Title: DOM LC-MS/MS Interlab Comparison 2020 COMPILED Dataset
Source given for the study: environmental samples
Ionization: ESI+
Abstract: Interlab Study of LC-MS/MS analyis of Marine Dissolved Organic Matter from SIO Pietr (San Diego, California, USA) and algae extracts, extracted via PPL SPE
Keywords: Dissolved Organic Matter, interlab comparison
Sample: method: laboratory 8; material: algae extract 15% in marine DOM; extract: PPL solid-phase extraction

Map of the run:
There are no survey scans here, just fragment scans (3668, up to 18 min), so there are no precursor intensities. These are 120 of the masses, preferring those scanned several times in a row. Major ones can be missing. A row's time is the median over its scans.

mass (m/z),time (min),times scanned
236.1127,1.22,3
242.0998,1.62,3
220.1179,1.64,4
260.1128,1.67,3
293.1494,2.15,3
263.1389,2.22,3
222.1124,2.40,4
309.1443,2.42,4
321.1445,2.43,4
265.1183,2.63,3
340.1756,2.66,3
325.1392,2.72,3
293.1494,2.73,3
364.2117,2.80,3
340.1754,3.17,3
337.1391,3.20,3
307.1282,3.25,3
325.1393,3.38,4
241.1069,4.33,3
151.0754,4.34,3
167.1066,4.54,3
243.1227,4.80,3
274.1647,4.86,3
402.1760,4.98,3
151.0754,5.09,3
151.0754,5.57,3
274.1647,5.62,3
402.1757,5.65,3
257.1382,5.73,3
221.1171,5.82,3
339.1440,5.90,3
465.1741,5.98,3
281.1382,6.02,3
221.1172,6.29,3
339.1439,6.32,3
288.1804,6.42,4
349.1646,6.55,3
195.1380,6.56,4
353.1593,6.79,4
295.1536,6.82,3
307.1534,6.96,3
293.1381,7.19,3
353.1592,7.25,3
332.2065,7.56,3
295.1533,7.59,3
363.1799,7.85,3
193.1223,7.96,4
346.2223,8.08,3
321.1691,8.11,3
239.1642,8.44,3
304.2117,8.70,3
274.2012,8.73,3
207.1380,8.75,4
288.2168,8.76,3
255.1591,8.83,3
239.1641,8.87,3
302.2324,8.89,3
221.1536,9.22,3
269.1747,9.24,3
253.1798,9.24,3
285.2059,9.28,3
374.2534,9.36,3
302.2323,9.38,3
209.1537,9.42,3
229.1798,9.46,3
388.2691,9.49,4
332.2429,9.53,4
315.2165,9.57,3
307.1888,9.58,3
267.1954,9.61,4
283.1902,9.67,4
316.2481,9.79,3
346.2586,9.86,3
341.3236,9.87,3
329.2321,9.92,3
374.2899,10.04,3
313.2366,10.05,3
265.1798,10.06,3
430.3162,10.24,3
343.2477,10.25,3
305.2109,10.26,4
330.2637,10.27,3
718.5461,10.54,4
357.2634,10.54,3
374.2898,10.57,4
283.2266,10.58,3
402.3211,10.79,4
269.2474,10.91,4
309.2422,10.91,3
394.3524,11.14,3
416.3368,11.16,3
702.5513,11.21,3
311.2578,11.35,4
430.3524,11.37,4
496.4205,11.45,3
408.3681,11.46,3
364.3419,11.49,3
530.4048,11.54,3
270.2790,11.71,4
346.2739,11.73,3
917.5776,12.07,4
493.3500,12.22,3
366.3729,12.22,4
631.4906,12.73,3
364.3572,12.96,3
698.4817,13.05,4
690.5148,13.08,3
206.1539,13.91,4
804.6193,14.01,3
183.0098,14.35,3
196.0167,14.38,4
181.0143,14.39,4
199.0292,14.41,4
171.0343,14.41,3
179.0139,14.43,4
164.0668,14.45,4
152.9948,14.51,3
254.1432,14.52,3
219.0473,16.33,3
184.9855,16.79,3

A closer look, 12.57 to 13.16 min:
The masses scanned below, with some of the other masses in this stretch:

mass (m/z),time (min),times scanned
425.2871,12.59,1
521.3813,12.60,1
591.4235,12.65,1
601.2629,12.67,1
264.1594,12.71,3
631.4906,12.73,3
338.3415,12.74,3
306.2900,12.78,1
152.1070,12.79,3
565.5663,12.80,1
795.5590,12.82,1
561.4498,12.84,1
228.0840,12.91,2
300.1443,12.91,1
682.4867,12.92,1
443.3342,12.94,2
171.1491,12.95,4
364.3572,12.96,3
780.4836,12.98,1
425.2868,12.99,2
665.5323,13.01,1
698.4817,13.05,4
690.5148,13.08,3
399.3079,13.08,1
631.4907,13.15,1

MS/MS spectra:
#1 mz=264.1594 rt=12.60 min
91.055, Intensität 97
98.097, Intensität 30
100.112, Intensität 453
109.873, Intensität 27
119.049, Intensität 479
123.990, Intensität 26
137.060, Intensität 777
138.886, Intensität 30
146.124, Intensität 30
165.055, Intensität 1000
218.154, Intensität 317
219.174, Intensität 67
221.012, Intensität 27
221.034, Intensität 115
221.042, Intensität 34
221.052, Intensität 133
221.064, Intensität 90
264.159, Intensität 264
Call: Likely formula C15H21NO3 ([M+H]+, ion C15H22NO3+). Confidence 0.98. Likely class: Carboxylic acids and derivatives.
Possible structures for C15H21NO3 [M+H]+ (probability):
2-(cyclohexylamino)-2-(4-hydroxyphenyl)propanoic acid, CC(NC1CCCCC1)(C(=O)O)c1ccc(O)cc1: 0.21
none of these: 0.79
Annotated peaks:
91.055 C7H7+
100.112 C6H14N+
119.049 C8H7O+
137.060 C8H9O2+
165.055 C9H9O3+ loss of C6H13N
218.154 C14H20NO+ loss of CH2O2
264.159 C15H22NO3+ precursor

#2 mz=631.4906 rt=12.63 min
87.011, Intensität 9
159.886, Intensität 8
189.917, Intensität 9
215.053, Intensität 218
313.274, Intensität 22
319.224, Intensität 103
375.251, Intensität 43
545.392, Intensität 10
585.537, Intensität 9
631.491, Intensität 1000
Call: Tentative composition C37H68NaO6+.
Annotated peaks:
215.053 C7H12NaO6+
313.274 C19H37O3+
319.224 C18H32NaO3+
375.251 C21H36NaO4+
631.491 C37H68NaO6+ precursor

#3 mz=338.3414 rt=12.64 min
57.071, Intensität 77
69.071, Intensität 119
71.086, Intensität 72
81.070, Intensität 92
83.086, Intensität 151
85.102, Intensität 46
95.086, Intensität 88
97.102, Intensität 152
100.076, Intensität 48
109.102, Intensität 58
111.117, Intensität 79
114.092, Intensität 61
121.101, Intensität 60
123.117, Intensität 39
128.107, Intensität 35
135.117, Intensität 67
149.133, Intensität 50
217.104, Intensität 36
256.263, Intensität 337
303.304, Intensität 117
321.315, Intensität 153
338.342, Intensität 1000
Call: A weak lead: FA 22:1 amide, C22H43NO, [M+H]+. Confidence 0.60.
Annotated peaks:
57.071 C4H9+
69.071 C5H9+
71.086 C5H11+
81.070 C6H9+
83.086 C6H11+
85.102 C6H13+
95.086 C7H11+
97.102 C7H13+
100.076 C5H10NO+
109.102 C8H13+
111.117 C8H15+
114.092 C6H12NO+
121.101 C9H13+
123.117 C9H15+
128.107 C7H14NO+
135.117 C10H15+
149.133 C11H17+
256.263 C16H34NO+ loss of C6H10
303.304 C22H39+ loss of H2O + NH3
321.315 C22H41O+ loss of NH3
338.342 C22H44NO+ precursor

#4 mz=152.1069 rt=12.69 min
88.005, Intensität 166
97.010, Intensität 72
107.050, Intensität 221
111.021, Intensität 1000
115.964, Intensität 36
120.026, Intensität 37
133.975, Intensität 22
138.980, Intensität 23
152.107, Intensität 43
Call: Tentative composition C9H14NO+. Some main peaks are unassigned, so the spectrum may be mixed.

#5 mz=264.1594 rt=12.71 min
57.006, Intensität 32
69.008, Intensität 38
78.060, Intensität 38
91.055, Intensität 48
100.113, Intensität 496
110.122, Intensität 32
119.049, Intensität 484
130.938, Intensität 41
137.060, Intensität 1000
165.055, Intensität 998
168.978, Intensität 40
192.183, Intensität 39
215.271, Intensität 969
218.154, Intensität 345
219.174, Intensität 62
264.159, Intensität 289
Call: Likely formula C15H21NO3 ([M+H]+, ion C15H22NO3+). Confidence 0.96.
Possible structures for C15H21NO3 [M+H]+ (probability):
2-(cyclohexylamino)-2-(4-hydroxyphenyl)propanoic acid, CC(NC1CCCCC1)(C(=O)O)c1ccc(O)cc1: 0.21
none of these: 0.79
Annotated peaks:
91.055 C7H7+
100.113 C6H14N+
119.049 C8H7O+
137.060 C8H9O2+
165.055 C9H9O3+ loss of C6H13N
218.154 C14H20NO+ loss of CH2O2
264.159 C15H22NO3+ precursor

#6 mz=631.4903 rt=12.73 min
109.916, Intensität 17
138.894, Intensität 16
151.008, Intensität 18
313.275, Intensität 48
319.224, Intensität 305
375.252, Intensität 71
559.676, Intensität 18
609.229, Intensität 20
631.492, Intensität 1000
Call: Likely formula C37H68O6 ([M+Na]+, ion C37H68NaO6+). Confidence 0.98. Likely class: Glycerolipids.
Annotated peaks:
313.275 C19H37O3+
319.224 C18H32NaO3+
375.252 C21H36NaO4+
631.492 C37H68NaO6+ precursor

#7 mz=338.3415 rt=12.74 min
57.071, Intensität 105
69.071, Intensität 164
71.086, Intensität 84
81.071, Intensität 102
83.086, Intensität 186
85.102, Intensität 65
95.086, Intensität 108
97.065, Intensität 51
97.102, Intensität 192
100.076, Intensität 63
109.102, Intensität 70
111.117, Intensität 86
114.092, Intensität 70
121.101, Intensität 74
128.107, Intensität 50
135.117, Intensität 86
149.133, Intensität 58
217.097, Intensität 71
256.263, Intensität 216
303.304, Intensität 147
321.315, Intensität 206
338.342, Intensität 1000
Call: A weak lead: FA 22:1 amide, C22H43NO, [M+H]+. Confidence 0.53.
Annotated peaks:
57.071 C4H9+
69.071 C5H9+
71.086 C5H11+
81.071 C6H9+
83.086 C6H11+
85.102 C6H13+
95.086 C7H11+
97.065 C6H9O+
97.102 C7H13+
100.076 C5H10NO+
109.102 C8H13+
111.117 C8H15+
114.092 C6H12NO+
121.101 C9H13+
128.107 C7H14NO+
135.117 C10H15+
149.133 C11H17+
256.263 C16H34NO+ loss of C6H10
303.304 C22H39+ loss of H2O + NH3
321.315 C22H41O+ loss of NH3
338.342 C22H44NO+ precursor

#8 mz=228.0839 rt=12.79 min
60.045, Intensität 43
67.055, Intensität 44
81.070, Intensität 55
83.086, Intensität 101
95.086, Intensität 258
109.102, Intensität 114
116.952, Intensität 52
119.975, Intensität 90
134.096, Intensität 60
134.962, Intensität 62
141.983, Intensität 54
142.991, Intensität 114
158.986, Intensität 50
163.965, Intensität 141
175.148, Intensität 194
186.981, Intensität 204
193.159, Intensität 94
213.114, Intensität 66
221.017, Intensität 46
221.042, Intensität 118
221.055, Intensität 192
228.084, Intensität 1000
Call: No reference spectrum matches. No confident formula. Small ions: 67.055 C5H7+.

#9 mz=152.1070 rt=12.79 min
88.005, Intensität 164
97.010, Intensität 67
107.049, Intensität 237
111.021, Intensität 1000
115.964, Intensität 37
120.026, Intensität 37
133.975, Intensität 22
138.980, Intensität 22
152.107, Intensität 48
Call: Tentative composition C9H14NO+. Some main peaks are unassigned, so the spectrum may be mixed.

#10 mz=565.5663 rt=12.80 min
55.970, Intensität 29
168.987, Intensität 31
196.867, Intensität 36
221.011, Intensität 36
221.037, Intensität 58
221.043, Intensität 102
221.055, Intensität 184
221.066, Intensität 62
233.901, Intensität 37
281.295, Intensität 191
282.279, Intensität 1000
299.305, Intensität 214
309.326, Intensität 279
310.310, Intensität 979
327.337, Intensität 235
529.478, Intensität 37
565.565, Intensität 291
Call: Likely N-[2-(hexadecanoylamino)ethyl]octadecanamide, CCCCCCCCCCCCCCCCCC(=O)NCCNC(=O)CCCCCCCCCCCCCCC or a close isomer (C36H72N2O2, [M+H]+).

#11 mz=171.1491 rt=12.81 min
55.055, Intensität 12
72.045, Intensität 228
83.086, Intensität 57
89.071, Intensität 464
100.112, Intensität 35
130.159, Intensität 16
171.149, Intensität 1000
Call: Likely formula C9H18N2O ([M+H]+, ion C9H19N2O+). Confidence 0.90.
Possible structures for C9H18N2O [M+H]+ (probability):
3-Cyclohexyl-1,1-dimethylurea, CN(C)C(=O)NC1CCCCC1: 0.28
none of these: 0.72
Annotated peaks:
72.045 C3H6NO+ loss of C6H13N
83.086 C6H11+ loss of C3H8N2O
89.071 C3H9N2O+ loss of C6H10
100.112 C6H14N+ loss of C3H5NO
171.149 C9H19N2O+ precursor

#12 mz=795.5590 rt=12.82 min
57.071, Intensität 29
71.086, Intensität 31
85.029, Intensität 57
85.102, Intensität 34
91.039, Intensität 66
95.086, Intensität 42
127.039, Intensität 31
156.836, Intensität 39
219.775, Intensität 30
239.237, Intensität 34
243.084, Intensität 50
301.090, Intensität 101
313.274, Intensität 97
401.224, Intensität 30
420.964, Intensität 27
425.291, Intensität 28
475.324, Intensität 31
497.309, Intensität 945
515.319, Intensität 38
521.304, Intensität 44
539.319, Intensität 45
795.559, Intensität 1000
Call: Likely formula C43H80O11 ([M+Na]+, ion C43H80NaO11+). Confidence 0.89.
Annotated peaks:
85.029 C4H5O2+
91.039 C3H7O3+
95.086 C7H11+
243.084 C9H16NaO6+
301.090 C11H18NaO8+
313.274 C19H37O3+
497.309 C25H46NaO8+
515.319 C25H48NaO9+
539.319 C27H48NaO9+
795.559 C43H80NaO11+ precursor

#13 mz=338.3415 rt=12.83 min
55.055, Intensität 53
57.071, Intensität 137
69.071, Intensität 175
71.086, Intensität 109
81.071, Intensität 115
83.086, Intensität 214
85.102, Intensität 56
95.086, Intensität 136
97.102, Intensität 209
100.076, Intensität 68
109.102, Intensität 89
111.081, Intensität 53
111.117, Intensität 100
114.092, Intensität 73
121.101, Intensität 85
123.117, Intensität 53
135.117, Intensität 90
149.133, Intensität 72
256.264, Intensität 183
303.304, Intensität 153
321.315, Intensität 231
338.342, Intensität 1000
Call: Lipid FA 22:1 amide (C22H43NO, [M+H]+); chains and positions are not fixed. Confidence 0.94.
Annotated peaks:
55.055 C4H7+
57.071 C4H9+
69.071 C5H9+
71.086 C5H11+
81.071 C6H9+
83.086 C6H11+
85.102 C6H13+
95.086 C7H11+
97.102 C7H13+
100.076 C5H10NO+
109.102 C8H13+
111.081 C7H11O+
111.117 C8H15+
114.092 C6H12NO+
121.101 C9H13+
123.117 C9H15+
135.117 C10H15+
149.133 C11H17+
256.264 C16H34NO+ loss of C6H10
303.304 C22H39+ loss of H2O + NH3
321.315 C22H41O+ loss of NH3
338.342 C22H44NO+ precursor

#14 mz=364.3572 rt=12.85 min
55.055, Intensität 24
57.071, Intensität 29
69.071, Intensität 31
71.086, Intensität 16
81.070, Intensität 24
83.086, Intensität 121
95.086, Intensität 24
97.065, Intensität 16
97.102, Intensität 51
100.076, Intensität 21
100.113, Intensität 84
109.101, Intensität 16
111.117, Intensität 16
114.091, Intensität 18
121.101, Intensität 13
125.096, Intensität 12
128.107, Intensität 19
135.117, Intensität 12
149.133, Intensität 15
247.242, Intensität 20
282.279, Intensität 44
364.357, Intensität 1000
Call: Likely formula C24H45NO ([M+H]+, ion C24H46NO+). Confidence 0.71.
Annotated peaks:
55.055 C4H7+
57.071 C4H9+
69.071 C5H9+
71.086 C5H11+
81.070 C6H9+
83.086 C6H11+
95.086 C7H11+
97.065 C6H9O+
97.102 C7H13+
100.076 C5H10NO+
100.113 C6H14N+
109.101 C8H13+
111.117 C8H15+
114.091 C6H12NO+
121.101 C9H13+
125.096 C8H13O+
128.107 C7H14NO+
135.117 C10H15+
149.133 C11H17+
247.242 C18H31+
282.279 C18H36NO+ loss of C6H10
364.357 C24H46NO+ precursor

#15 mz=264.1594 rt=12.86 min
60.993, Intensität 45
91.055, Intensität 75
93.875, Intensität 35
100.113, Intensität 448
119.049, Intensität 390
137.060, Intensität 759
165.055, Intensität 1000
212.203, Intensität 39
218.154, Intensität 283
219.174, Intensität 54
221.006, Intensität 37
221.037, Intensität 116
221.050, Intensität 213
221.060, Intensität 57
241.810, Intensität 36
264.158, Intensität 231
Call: Likely formula C15H21NO3 ([M+H]+, ion C15H22NO3+). Confidence 0.97. Likely class: Carboxylic acids and derivatives.
Possible structures for C15H21NO3 [M+H]+ (probability):
2-(cyclohexylamino)-2-(4-hydroxyphenyl)propanoic acid, CC(NC1CCCCC1)(C(=O)O)c1ccc(O)cc1: 0.21
none of these: 0.79
Annotated peaks:
60.993 CHO3+
91.055 C7H7+
100.113 C6H14N+
119.049 C8H7O+
137.060 C8H9O2+
165.055 C9H9O3+ loss of C6H13N
218.154 C14H20NO+ loss of CH2O2
264.158 C15H22NO3+ precursor

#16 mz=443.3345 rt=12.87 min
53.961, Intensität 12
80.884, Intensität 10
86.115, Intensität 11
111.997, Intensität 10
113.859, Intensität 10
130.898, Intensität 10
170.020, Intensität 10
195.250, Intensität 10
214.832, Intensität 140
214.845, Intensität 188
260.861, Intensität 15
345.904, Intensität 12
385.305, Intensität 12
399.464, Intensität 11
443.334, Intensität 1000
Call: Composition C23H48NaO6+; not identified further. Another ion of the same compound would help confirm this.

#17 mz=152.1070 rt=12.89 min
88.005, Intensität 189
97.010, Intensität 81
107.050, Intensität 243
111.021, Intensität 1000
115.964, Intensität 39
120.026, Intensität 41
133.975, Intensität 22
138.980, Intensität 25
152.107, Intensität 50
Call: Tentative composition C9H14NO+. Some main peaks are unassigned, so the spectrum may be mixed.

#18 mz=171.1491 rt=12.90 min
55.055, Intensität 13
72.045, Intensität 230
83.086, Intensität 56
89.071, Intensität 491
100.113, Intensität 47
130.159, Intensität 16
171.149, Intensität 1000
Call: Likely formula C9H18N2O ([M+H]+, ion C9H19N2O+). Confidence 0.90.
Possible structures for C9H18N2O [M+H]+ (probability):
3-Cyclohexyl-1,1-dimethylurea, CN(C)C(=O)NC1CCCCC1: 0.28
none of these: 0.72
Annotated peaks:
72.045 C3H6NO+ loss of C6H13N
83.086 C6H11+ loss of C3H8N2O
89.071 C3H9N2O+ loss of C6H10
100.113 C6H14N+ loss of C3H5NO
171.149 C9H19N2O+ precursor

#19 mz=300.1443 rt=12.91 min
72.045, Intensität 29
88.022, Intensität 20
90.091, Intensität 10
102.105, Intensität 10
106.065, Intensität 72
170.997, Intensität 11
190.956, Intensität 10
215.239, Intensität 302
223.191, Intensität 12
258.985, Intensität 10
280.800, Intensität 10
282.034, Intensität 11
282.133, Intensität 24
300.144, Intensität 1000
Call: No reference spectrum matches. No confident formula. Small ions: 106.065 C7H8N+, 72.045 C3H6NO+.

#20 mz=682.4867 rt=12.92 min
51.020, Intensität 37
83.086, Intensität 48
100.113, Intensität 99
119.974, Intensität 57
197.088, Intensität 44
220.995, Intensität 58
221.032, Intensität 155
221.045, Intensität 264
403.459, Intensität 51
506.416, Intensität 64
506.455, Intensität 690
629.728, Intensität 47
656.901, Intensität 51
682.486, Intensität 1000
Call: Tentative composition C42H67NO4P+. The selected precursor is its M+2 isotope peak.

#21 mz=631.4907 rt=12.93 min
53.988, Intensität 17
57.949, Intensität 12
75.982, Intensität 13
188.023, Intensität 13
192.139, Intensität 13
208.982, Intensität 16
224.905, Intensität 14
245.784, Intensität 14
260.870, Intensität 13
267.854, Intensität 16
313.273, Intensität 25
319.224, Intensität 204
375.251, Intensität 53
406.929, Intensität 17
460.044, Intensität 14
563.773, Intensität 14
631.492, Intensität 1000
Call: Tentative composition C37H68NaO6+.
Annotated peaks:
319.224 C18H32NaO3+
375.251 C21H36NaO4+
631.492 C37H68NaO6+ precursor

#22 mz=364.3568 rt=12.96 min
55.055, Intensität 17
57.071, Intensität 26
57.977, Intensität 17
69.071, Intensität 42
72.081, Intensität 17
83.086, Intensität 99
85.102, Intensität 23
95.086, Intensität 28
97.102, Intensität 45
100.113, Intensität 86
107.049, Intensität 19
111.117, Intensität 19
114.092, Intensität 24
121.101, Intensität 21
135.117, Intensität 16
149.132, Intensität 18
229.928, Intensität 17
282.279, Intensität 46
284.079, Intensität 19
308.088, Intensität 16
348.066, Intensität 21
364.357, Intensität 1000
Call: Composition C24H46NO+; not identified further. Confidence 1.00.
Annotated peaks:
55.055 C4H7+
57.071 C4H9+
69.071 C5H9+
72.081 C4H10N+
83.086 C6H11+
85.102 C6H13+
95.086 C7H11+
97.102 C7H13+
100.113 C6H14N+
107.049 C7H7O+
111.117 C8H15+
114.092 C6H12NO+
121.101 C9H13+
135.117 C10H15+
149.132 C11H17+
364.357 C24H46NO+ precursor

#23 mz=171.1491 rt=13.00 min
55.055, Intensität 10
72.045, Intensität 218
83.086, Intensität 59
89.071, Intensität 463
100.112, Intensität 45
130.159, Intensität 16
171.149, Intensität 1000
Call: Likely formula C9H18N2O ([M+H]+, ion C9H19N2O+). Confidence 0.90.
Possible structures for C9H18N2O [M+H]+ (probability):
3-Cyclohexyl-1,1-dimethylurea, CN(C)C(=O)NC1CCCCC1: 0.28
none of these: 0.72
Annotated peaks:
72.045 C3H6NO+ loss of C6H13N
83.086 C6H11+ loss of C3H8N2O
89.071 C3H9N2O+ loss of C6H10
100.112 C6H14N+ loss of C3H5NO
171.149 C9H19N2O+ precursor

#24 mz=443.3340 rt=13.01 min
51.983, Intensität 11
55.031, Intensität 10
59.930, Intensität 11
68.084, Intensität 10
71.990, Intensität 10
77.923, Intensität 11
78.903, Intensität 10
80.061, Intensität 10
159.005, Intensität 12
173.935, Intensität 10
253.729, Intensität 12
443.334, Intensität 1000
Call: Composition C23H48NaO6+; not identified further. Another ion of the same compound would help confirm this.

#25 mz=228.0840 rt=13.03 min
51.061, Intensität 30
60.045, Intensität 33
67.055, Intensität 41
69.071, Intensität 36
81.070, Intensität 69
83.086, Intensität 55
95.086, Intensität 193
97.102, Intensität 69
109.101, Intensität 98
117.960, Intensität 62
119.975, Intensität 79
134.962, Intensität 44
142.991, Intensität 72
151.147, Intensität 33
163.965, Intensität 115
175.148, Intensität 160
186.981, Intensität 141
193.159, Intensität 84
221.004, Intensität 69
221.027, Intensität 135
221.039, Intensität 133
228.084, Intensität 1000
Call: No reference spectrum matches. No confident formula. Small ions: 67.055 C5H7+.

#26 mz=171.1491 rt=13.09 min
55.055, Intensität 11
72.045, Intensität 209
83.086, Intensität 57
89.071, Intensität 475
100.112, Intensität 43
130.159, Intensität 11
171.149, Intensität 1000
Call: Likely formula C9H18N2O ([M+H]+, ion C9H19N2O+). Confidence 0.90.
Possible structures for C9H18N2O [M+H]+ (probability):
3-Cyclohexyl-1,1-dimethylurea, CN(C)C(=O)NC1CCCCC1: 0.28
none of these: 0.72
Annotated peaks:
72.045 C3H6NO+ loss of C6H13N
83.086 C6H11+ loss of C3H8N2O
89.071 C3H9N2O+ loss of C6H10
100.112 C6H14N+ loss of C3H5NO
171.149 C9H19N2O+ precursor

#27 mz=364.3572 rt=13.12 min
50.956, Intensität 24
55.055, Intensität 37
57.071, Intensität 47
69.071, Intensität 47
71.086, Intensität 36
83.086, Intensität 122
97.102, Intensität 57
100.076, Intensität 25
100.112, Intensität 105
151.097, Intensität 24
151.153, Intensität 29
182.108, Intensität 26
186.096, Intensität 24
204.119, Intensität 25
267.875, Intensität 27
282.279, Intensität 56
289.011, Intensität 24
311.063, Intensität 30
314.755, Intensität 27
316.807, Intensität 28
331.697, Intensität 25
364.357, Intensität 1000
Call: Composition C24H46NO+; not identified further. Confidence 0.94.
Annotated peaks:
55.055 C4H7+
57.071 C4H9+
69.071 C5H9+
71.086 C5H11+
83.086 C6H11+
97.102 C7H13+
100.076 C5H10NO+
100.112 C6H14N+
282.279 C18H36NO+ loss of C6H10
364.357 C24H46NO+ precursor

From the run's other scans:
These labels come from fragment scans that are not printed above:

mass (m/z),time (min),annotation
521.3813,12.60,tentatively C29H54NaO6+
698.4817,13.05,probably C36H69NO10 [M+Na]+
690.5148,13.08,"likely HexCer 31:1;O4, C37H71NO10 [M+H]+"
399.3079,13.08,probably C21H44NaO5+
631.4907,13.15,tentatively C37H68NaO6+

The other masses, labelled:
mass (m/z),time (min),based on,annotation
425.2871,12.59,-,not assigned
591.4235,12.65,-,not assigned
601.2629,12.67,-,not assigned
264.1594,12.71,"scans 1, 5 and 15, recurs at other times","probably C15H21NO3 [M+H]+ (perhaps background, or a peak's tail)"
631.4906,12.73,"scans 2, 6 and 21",probably C37H68O6 [M+Na]+
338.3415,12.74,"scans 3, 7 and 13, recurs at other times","FA 22:1 amide, C22H43NO [M+H]+, usually a lab contaminant (perhaps background, or a peak's tail)"
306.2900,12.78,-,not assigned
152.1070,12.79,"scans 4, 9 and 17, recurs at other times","tentatively C9H14NO+ (the spectrum may be mixed) (perhaps background, or a peak's tail)"
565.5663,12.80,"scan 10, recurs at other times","likely N-[2-(hexadecanoylamino)ethyl]octadecanamide or an isomer, C36H72N2O2 [M+H]+, usually a lab contaminant (perhaps background, or a peak's tail)"
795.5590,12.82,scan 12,probably C43H80O11 [M+Na]+
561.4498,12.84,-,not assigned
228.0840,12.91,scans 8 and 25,not assigned
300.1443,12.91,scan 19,not assigned
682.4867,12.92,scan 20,perhaps an isotope peak of C42H67NO4P+
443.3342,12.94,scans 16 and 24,probably C23H48NaO6+
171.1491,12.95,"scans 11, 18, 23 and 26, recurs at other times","probably C9H18N2O [M+H]+ (perhaps background, or a peak's tail)"
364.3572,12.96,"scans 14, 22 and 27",probably C24H45NO [M+H]+
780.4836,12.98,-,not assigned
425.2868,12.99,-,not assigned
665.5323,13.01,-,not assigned